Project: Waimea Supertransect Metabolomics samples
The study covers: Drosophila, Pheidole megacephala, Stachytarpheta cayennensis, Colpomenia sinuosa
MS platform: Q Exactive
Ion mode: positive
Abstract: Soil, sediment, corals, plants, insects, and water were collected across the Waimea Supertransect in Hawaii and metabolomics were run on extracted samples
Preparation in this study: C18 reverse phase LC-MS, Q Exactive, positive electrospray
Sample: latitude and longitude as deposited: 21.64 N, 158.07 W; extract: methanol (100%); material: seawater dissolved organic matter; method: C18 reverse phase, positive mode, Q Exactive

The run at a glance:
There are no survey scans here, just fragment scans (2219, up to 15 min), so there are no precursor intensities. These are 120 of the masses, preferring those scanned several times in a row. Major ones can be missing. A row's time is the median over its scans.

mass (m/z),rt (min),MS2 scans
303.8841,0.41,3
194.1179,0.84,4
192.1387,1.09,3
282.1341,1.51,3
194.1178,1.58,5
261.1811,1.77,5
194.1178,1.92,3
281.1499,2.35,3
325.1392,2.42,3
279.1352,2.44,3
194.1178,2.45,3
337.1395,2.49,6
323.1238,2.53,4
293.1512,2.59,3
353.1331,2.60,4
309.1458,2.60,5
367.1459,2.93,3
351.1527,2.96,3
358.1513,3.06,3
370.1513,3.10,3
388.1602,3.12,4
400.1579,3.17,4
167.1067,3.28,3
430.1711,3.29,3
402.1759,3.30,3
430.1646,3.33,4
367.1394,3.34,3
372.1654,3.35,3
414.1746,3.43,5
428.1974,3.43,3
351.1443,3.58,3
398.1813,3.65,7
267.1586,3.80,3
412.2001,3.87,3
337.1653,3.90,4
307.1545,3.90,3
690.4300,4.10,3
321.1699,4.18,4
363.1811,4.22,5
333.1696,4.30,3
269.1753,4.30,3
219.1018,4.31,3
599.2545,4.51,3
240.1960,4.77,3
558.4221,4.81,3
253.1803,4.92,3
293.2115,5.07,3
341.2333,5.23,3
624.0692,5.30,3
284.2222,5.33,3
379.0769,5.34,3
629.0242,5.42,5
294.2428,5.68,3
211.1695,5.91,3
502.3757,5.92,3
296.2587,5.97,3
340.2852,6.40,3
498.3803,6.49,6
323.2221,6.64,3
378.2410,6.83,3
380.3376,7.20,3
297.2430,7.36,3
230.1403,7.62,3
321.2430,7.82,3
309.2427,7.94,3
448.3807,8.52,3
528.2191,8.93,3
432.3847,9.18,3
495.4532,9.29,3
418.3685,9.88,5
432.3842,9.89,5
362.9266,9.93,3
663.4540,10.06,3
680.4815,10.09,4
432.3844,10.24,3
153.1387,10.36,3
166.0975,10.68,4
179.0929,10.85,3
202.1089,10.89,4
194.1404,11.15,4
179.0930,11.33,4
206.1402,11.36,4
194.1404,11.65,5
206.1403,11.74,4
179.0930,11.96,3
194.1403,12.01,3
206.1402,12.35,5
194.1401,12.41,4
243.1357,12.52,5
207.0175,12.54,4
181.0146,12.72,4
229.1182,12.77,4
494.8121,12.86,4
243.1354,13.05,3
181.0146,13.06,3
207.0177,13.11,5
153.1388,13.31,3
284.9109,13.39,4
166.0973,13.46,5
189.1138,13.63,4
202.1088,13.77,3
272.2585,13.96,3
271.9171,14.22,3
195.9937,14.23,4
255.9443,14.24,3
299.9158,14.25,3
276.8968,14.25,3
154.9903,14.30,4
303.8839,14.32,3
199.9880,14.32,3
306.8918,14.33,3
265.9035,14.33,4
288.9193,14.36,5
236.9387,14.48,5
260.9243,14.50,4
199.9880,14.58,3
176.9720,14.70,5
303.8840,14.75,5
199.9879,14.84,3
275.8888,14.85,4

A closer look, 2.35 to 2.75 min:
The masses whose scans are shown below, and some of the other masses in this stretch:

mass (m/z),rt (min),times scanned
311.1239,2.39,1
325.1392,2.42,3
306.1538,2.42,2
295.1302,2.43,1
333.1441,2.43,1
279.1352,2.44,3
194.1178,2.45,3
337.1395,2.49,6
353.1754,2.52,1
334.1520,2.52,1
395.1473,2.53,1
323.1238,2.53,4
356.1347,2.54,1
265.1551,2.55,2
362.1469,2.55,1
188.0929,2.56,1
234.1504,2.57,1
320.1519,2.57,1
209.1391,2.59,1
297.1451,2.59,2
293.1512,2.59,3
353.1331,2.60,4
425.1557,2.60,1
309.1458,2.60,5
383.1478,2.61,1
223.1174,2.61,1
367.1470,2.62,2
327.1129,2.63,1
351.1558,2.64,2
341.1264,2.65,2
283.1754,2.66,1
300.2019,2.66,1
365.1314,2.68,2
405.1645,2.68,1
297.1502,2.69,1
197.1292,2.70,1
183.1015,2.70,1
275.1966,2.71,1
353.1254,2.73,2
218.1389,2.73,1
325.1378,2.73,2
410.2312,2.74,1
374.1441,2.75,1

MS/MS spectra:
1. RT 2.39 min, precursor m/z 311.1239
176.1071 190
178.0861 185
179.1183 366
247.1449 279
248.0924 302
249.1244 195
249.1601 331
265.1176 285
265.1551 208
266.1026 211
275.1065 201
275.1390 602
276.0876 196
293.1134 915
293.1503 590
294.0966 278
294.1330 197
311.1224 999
Tentative composition C14H19N2O6+. Estimated probability 0.86.
Assigned peaks:
- 311.1224 C14H19N2O6+ precursor
- 293.1134 C14H17N2O5+ (H2O lost)
- 276.0876 C14H14NO5+ (H2O + NH3 lost)
- 266.1026 C13H16NO5+ (CH3NO lost)
- 249.1244 C13H17N2O3+ (CH2O3 lost)
- 248.0924 C13H14NO4+ (CH5NO2 lost)
- 179.1183 C10H15N2O+
- 178.0861 C10H12NO2+
- 176.1071 C11H14NO+

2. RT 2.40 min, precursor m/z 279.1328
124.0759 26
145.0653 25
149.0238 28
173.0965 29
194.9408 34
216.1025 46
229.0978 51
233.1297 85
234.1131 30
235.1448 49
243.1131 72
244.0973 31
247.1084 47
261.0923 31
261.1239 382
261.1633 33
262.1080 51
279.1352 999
Tentative composition C14H19N2O4+. Estimated probability 0.86.
Assigned peaks:
- 279.1352 C14H19N2O4+ precursor
- 262.1080 C14H16NO4+ (NH3 lost)
- 261.1239 C14H17N2O3+ (H2O lost)
- 247.1084 C13H15N2O3+ (CH4O lost)
- 244.0973 C14H14NO3+ (H2O + NH3 lost)
- 243.1131 C14H15N2O2+ (2 H2O lost)
- 235.1448 C13H19N2O2+ (CO2 lost)
- 234.1131 C13H16NO3+ (CH3NO lost)
- 233.1297 C13H17N2O2+ (CH2O2 lost)
- 229.0978 C13H13N2O2+
- 216.1025 C13H14NO2+ (CH5NO2 lost)
- 173.0965 C12H13O+
- 149.0238 C8H5O3+
- 145.0653 C10H9O+
- 124.0759 C7H10NO+

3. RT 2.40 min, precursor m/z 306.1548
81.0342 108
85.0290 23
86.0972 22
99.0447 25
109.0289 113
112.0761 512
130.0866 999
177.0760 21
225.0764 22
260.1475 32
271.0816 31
Tentative composition C13H24NO7+. A better scan would help confirm this. Estimated probability 0.65.
Assigned peaks:
- 109.0289 C6H5O2+
- 81.0342 C5H5O+

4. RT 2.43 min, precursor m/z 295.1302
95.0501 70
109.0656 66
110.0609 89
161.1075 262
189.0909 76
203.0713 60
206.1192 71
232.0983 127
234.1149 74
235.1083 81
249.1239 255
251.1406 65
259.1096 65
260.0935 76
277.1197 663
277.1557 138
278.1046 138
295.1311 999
Tentative composition C14H19N2O5+. A better scan would help confirm this. Estimated probability 0.74.
Assigned peaks:
- 295.1311 C14H19N2O5+ precursor
- 277.1197 C14H17N2O4+ (H2O lost)
- 260.0935 C14H14NO4+ (H2O + NH3 lost)
- 259.1096 C14H15N2O3+ (2 H2O lost)
- 251.1406 C13H19N2O3+ (CO2 lost)
- 249.1239 C13H17N2O3+ (CH2O2 lost)
- 235.1083 C12H15N2O3+ (C2H4O2 lost)
- 232.0983 C13H14NO3+ (CH5NO2 lost)
- 206.1192 C12H16NO2+ (C2H3NO3 lost)
- 203.0713 C12H11O3+ (C2H8N2O2 lost)
- 189.0909 C12H13O2+
- 161.1075 C10H13N2+
- 110.0609 C6H8NO+
- 109.0656 C7H9O+
- 95.0501 C6H7O+

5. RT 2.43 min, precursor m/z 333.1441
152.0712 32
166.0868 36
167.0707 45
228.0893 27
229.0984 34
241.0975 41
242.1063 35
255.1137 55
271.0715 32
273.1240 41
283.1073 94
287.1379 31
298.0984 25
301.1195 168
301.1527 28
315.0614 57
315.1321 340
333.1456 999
Ion formula C17H21N2O5+; adduct and structure open. A better scan would help confirm this.

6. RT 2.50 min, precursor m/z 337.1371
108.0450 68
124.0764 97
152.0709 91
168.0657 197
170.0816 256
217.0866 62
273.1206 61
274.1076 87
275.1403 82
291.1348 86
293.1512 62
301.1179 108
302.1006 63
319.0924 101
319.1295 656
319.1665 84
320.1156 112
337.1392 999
Mass differences fit 2 H2O to 301.1179. Low-mass fragments fit 170.0816 C8H12NO3+, 152.0709 C8H10NO2+, 124.0764 C7H10NO+, 108.0450 C6H6NO+.

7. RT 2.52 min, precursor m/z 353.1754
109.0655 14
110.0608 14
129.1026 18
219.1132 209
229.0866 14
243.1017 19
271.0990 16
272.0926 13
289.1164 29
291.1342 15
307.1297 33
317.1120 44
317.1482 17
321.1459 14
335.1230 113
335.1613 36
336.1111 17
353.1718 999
Likely calcium adduct ion: CaC14H30N2O4Na+. Estimated probability 0.59.

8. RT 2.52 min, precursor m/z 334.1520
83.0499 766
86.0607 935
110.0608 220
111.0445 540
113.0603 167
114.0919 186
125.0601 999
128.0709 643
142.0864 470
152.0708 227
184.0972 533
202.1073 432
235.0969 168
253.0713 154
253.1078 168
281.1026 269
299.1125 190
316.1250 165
Low-mass fragments fit 128.0709 C6H10NO2+, 125.0601 C7H9O2+, 114.0919 C6H12NO+, 113.0603 C6H9O2+, 111.0445 C6H7O2+, 110.0608 C6H8NO+, 86.0607 C4H8NO+, 83.0499 C5H7O+.

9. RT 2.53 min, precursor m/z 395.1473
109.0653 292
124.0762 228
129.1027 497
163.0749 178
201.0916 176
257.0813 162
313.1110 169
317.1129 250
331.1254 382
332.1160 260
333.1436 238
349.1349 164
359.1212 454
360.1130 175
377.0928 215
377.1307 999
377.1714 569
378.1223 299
Mass differences fit NH3 to 378.1223. Low-mass fragments fit 129.1027 C6H13N2O+, 124.0762 C7H10NO+, 109.0653 C7H9O+.

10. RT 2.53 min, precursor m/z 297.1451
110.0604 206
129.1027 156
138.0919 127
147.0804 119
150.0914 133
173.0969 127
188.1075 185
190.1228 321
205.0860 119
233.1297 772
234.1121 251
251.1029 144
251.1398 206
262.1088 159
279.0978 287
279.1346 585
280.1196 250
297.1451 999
Ion formula C14H21N2O5+; adduct and structure open. Estimated probability 0.97.
Assigned peaks:
- 297.1451 C14H21N2O5+ precursor
- 280.1196 C14H18NO5+ (NH3 lost)
- 279.1346 C14H19N2O4+ (H2O lost)
- 262.1088 C14H16NO4+ (H2O + NH3 lost)
- 251.1398 C13H19N2O3+ (CH2O2 lost)
- 251.1029 C12H15N2O4+ (C2H6O lost)
- 233.1297 C13H17N2O2+ (CH2O2 + H2O lost)
- 205.0860 C12H13O3+ (C2H8N2O2 lost)
- 190.1228 C12H16NO+
- 188.1075 C12H14NO+
- 173.0969 C12H13O+
- 150.0914 C9H12NO+
- 147.0804 C10H11O+
- 138.0919 C8H12NO+
- 129.1027 C6H13N2O+
- 110.0604 C6H8NO+

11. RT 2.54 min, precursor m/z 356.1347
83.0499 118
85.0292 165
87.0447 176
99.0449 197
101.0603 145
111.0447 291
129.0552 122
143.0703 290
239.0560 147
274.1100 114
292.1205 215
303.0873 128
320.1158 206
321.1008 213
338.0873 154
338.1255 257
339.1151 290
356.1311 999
Mass differences fit H2O to 338.1255, 2 H2O to 320.1158, CH2O2 + H2O to 292.1205. Low-mass fragments fit 129.0552 C6H9O3+, 111.0447 C6H7O2+, 101.0603 C5H9O2+, 99.0449 C5H7O2+, 87.0447 C4H7O2+, 85.0292 C4H5O2+, 83.0499 C5H7O+.

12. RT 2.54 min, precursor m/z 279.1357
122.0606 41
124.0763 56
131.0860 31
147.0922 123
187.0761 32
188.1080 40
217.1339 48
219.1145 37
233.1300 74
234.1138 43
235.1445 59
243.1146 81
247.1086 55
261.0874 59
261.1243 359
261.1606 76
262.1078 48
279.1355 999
Ion C14H19N2O4+, likely [M+H]+ of C14H18N2O4; structure open. Estimated probability 0.76.
Assigned peaks:
- 279.1355 C14H19N2O4+ precursor
- 262.1078 C14H16NO4+ (NH3 lost)
- 261.1243 C14H17N2O3+ (H2O lost)
- 247.1086 C13H15N2O3+ (CH4O lost)
- 243.1146 C14H15N2O2+ (2 H2O lost)
- 235.1445 C13H19N2O2+ (CO2 lost)
- 234.1138 C13H16NO3+ (CH3NO lost)
- 233.1300 C13H17N2O2+ (CH2O2 lost)
- 219.1145 C12H15N2O2+ (C2H4O2 lost)
- 217.1339 C13H17N2O+ (CH2O3 lost)
- 188.1080 C12H14NO+ (C2H5NO3 lost)
- 187.0761 C12H11O2+ (C2H8N2O2 lost)
- 147.0922 C9H11N2+
- 131.0860 C10H11+
- 124.0763 C7H10NO+
- 122.0606 C7H8NO+

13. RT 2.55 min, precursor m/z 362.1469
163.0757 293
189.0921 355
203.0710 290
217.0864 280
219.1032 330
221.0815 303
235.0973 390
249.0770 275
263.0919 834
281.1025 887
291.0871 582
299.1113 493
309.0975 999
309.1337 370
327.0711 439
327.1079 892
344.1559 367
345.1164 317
Ion formula C15H24NO9+; adduct and structure open. Estimated probability 0.99.
Assigned peaks:
- 327.1079 C15H19O8+ (H2O + NH3 lost)
- 309.0975 C15H17O7+ (2 H2O + NH3 lost)
- 291.0871 C15H15O6+
- 281.1025 C14H17O6+
- 263.0919 C14H15O5+
- 249.0770 C13H13O5+
- 235.0973 C13H15O4+
- 221.0815 C12H13O4+
- 219.1032 C13H15O3+
- 217.0864 C13H13O3+
- 203.0710 C12H11O3+
- 189.0921 C12H13O2+
- 163.0757 C10H11O2+

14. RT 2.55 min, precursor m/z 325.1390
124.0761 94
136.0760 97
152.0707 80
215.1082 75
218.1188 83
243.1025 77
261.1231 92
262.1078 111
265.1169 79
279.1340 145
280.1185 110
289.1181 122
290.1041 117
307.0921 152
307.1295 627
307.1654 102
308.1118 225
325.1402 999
Tentative composition C15H21N2O6+. Estimated probability 0.58.
Assigned peaks:
- 325.1402 C15H21N2O6+ precursor
- 307.1295 C15H19N2O5+ (H2O lost)
- 290.1041 C15H16NO5+ (H2O + NH3 lost)
- 280.1185 C14H18NO5+ (CH3NO lost)
- 279.1340 C14H19N2O4+ (CH2O2 lost)
- 262.1078 C14H16NO4+ (CH5NO2 lost)
- 218.1188 C13H16NO2+
- 215.1082 C14H15O2+
- 152.0707 C8H10NO2+
- 136.0760 C8H10NO+
- 124.0761 C7H10NO+

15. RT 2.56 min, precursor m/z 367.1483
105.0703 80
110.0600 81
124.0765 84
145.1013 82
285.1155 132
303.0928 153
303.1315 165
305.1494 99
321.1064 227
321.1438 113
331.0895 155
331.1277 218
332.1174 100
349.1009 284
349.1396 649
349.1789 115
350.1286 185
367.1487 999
Mass differences fit H2O to 349.1396, 2 H2O to 331.1277, CH2O2 to 321.1438, C2H6O to 321.1064. Low-mass fragments fit 145.1013 C11H13+, 124.0765 C7H10NO+, 105.0703 C8H9+.

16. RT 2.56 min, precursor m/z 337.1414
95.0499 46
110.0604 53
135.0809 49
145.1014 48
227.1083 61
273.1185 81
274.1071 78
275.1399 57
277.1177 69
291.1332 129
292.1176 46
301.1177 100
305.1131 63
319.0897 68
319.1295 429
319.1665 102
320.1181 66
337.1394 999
Ion formula C16H21N2O6+; adduct and structure open.

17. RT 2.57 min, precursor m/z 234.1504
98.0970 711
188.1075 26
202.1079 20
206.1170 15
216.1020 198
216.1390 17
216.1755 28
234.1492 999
Tentative composition C14H20NO2+. Estimated probability 0.82.
Assigned peaks:
- 234.1492 C14H20NO2+ precursor
- 98.0970 C6H12N+

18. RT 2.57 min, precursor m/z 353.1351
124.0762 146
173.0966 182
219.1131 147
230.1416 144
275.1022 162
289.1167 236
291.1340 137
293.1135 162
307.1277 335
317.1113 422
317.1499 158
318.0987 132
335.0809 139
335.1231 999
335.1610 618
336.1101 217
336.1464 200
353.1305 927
Tentative composition C16H21N2O7+.

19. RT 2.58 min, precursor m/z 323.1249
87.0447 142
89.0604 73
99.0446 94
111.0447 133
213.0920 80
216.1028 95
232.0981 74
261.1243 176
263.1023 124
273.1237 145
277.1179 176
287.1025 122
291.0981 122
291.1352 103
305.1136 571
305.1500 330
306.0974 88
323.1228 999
Low-mass fragments fit 111.0447 C6H7O2+, 99.0446 C5H7O2+, 89.0604 C4H9O2+, 87.0447 C4H7O2+.

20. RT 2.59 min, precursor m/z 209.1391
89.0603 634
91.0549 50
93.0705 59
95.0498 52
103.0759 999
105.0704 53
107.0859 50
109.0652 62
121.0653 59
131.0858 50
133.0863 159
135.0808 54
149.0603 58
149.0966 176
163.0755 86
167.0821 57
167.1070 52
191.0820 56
Likely COCCOCCOCCOCCO (C9H20O5, [M+H]+). Estimated probability 0.76. Likely class: Organooxygen compounds.
Assigned peaks:
- 133.0863 C6H13O3+ (C3H8O2 lost)
- 121.0653 C8H9O+
- 109.0652 C7H9O+
- 107.0859 C8H11+
- 105.0704 C8H9+
- 103.0759 C5H11O2+ (*CCOCCOC)
- 95.0498 C6H7O+
- 93.0705 C7H9+
- 91.0549 C7H7+
- 89.0603 C4H9O2+
Possible structures for C9H20O5 [M+H]+ (probability):
- COCCOCCOCCOCCO (76%)
- other (24%)

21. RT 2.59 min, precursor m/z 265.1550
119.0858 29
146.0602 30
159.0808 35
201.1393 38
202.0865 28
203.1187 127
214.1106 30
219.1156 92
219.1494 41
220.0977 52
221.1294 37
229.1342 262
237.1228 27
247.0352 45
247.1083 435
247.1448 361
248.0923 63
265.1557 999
Ion formula C14H21N2O3+; adduct and structure open. Estimated probability 0.99.
Assigned peaks:
- 265.1557 C14H21N2O3+ precursor
- 247.1448 C14H19N2O2+ (H2O lost)
- 229.1342 C14H17N2O+ (2 H2O lost)
- 221.1294 C12H17N2O2+ (C2H4O lost)
- 220.0977 C12H14NO3+ (C2H7N lost)
- 219.1494 C13H19N2O+ (CH2O2 lost)
- 203.1187 C12H15N2O+ (C2H6O2 lost)
- 202.0865 C12H12NO2+
- 201.1393 C13H17N2+ (CH2O2 + H2O lost)
- 159.0808 C11H11O+
- 146.0602 C9H8NO+
- 119.0858 C9H11+

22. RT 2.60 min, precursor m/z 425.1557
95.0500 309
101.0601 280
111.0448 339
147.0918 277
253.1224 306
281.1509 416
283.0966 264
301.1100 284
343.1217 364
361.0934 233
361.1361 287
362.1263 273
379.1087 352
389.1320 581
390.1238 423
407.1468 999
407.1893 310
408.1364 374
Mass differences fit H2O to 407.1468. Low-mass fragments fit 147.0918 C9H11N2+, 111.0448 C6H7O2+, 101.0601 C5H9O2+, 95.0500 C6H7O+.

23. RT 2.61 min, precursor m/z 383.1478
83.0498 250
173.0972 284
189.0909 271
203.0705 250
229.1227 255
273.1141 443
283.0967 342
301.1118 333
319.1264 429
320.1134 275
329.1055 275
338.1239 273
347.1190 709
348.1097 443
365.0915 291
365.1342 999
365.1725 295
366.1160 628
Low-mass fragments fit 83.0498 C5H7O+.

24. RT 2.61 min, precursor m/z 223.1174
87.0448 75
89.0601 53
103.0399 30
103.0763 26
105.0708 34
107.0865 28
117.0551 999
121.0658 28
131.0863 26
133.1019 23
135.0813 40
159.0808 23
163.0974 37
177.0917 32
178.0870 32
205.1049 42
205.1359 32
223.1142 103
Ion C9H19O6+, likely [M+H]+ of C9H18O6; structure open. Estimated probability 0.98.
Assigned peaks:
- 117.0551 C5H9O3+
- 89.0601 C4H9O2+
- 87.0448 C4H7O2+

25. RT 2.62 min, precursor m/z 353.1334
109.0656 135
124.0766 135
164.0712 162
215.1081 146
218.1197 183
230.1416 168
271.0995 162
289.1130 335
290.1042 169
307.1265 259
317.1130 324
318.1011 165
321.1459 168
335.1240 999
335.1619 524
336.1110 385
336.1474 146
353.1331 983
Tentative composition C16H21N2O7+. Estimated probability 0.53.
Assigned peaks:
- 353.1331 C16H21N2O7+ precursor
- 335.1240 C16H19N2O6+ (H2O lost)
- 290.1042 C15H16NO5+ (CH5NO2 lost)
- 230.1416 C14H18N2O+•
- 215.1081 C14H15O2+
- 164.0712 C9H10NO2+
- 124.0766 C7H10NO+
- 109.0656 C7H9O+

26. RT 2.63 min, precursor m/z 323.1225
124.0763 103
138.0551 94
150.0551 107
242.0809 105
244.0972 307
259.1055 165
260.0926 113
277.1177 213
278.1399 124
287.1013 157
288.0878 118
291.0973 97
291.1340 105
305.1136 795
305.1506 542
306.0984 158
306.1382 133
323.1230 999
Mass differences fit H2O to 305.1136, CH4O to 291.0973, 2 H2O to 287.1013, CH2O2 to 277.1177. Low-mass fragments fit 124.0763 C7H10NO+.

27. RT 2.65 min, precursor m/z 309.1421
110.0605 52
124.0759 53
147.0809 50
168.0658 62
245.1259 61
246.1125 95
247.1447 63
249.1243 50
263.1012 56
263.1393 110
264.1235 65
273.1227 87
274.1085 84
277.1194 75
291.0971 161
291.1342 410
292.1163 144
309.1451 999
Likely metal adduct ion. Estimated probability 0.69.

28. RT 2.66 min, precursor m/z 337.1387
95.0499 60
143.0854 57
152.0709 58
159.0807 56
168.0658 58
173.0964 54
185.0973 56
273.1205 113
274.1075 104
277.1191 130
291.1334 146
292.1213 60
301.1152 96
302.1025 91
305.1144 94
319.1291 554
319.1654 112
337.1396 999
Tentative composition C16H21N2O6+. A better scan would help confirm this. Estimated probability 0.78.
Assigned peaks:
- 337.1396 C16H21N2O6+ precursor
- 319.1291 C16H19N2O5+ (H2O lost)
- 305.1144 C15H17N2O5+ (CH4O lost)
- 302.1025 C16H16NO5+ (H2O + NH3 lost)
- 277.1191 C14H17N2O4+ (C2H4O2 lost)
- 274.1075 C15H16NO4+ (CH5NO2 lost)
- 185.0973 C13H13O+
- 173.0964 C12H13O+
- 168.0658 C8H10NO3+
- 159.0807 C11H11O+
- 152.0709 C8H10NO2+
- 143.0854 C11H11+
- 95.0499 C6H7O+

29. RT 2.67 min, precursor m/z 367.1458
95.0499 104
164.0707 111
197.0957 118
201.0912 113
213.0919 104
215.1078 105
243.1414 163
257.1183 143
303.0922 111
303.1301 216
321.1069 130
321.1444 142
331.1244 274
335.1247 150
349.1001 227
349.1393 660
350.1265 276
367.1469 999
Likely metal adduct ion. Estimated probability 0.57.

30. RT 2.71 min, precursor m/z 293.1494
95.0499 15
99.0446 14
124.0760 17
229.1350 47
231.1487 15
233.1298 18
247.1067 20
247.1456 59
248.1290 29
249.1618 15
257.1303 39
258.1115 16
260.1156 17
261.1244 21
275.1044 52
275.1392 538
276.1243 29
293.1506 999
Ion formula C15H21N2O4+; adduct and structure open. Estimated probability 1.00.
Assigned peaks:
- 293.1506 C15H21N2O4+ precursor
- 276.1243 C15H18NO4+ (NH3 lost)
- 275.1392 C15H19N2O3+ (H2O lost)
- 257.1303 C15H17N2O2+ (2 H2O lost)
- 248.1290 C14H18NO3+ (CH3NO lost)
- 247.1456 C14H19N2O2+ (CH2O2 lost)
- 229.1350 C14H17N2O+ (CH2O2 + H2O lost)

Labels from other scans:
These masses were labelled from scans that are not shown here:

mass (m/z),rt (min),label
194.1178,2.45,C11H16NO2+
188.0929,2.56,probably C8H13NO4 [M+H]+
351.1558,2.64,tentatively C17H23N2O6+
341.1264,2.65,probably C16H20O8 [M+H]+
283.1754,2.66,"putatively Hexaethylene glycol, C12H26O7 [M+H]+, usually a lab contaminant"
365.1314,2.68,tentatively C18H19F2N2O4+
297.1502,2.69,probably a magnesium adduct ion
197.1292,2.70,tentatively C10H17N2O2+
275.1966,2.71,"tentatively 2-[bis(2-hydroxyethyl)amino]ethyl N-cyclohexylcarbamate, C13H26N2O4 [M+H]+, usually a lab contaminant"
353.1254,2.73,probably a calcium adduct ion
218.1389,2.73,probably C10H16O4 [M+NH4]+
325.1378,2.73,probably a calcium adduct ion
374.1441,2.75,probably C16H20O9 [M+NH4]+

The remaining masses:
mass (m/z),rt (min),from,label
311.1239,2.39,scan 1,tentatively C14H19N2O6+
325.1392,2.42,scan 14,tentatively C15H21N2O6+
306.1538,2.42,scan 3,tentatively C13H24NO7+
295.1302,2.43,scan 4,tentatively C14H19N2O5+
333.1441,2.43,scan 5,probably C17H21N2O5+
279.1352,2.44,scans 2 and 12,probably C14H18N2O4 [M+H]+
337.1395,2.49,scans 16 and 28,probably C16H21N2O6+
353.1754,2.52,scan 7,probably a calcium adduct ion
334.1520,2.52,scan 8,unknown
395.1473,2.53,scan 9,unknown
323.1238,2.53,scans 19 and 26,unknown
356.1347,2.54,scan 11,unknown
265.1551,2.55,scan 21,C14H21N2O3+
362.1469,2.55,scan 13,C15H24NO9+
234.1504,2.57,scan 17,tentatively C14H20NO2+
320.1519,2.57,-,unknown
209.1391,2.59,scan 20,"likely COCCOCCOCCOCCO, C9H20O5 [M+H]+, usually a lab contaminant"
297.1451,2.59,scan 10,C14H21N2O5+
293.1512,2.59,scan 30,C15H21N2O4+
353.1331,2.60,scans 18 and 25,tentatively C16H21N2O7+
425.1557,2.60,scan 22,unknown
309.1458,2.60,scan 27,probably a metal adduct ion
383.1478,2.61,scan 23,unknown
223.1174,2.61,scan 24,probably C9H18O6 [M+H]+
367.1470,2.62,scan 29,probably a metal adduct ion
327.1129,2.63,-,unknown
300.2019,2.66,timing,"probably [M+NH4]+ of the molecule that gives 283.1754 (putatively Hexaethylene glycol), usually a lab contaminant"
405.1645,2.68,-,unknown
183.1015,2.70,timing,probably [M+H-H2O]+ of the molecule that gives 218.1389 (C10H16O4)
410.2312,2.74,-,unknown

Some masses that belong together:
- At 2.66 min, 2 masses probably come from one molecule, putatively Hexaethylene glycol (C12H26O7), usually a lab contaminant: 283.1754 [M+H]+ and 300.2019 [M+NH4]+.
- At 2.73 min, 2 masses probably come from one molecule, C10H16O4: 218.1389 [M+NH4]+ and 183.1015 [M+H-H2O]+.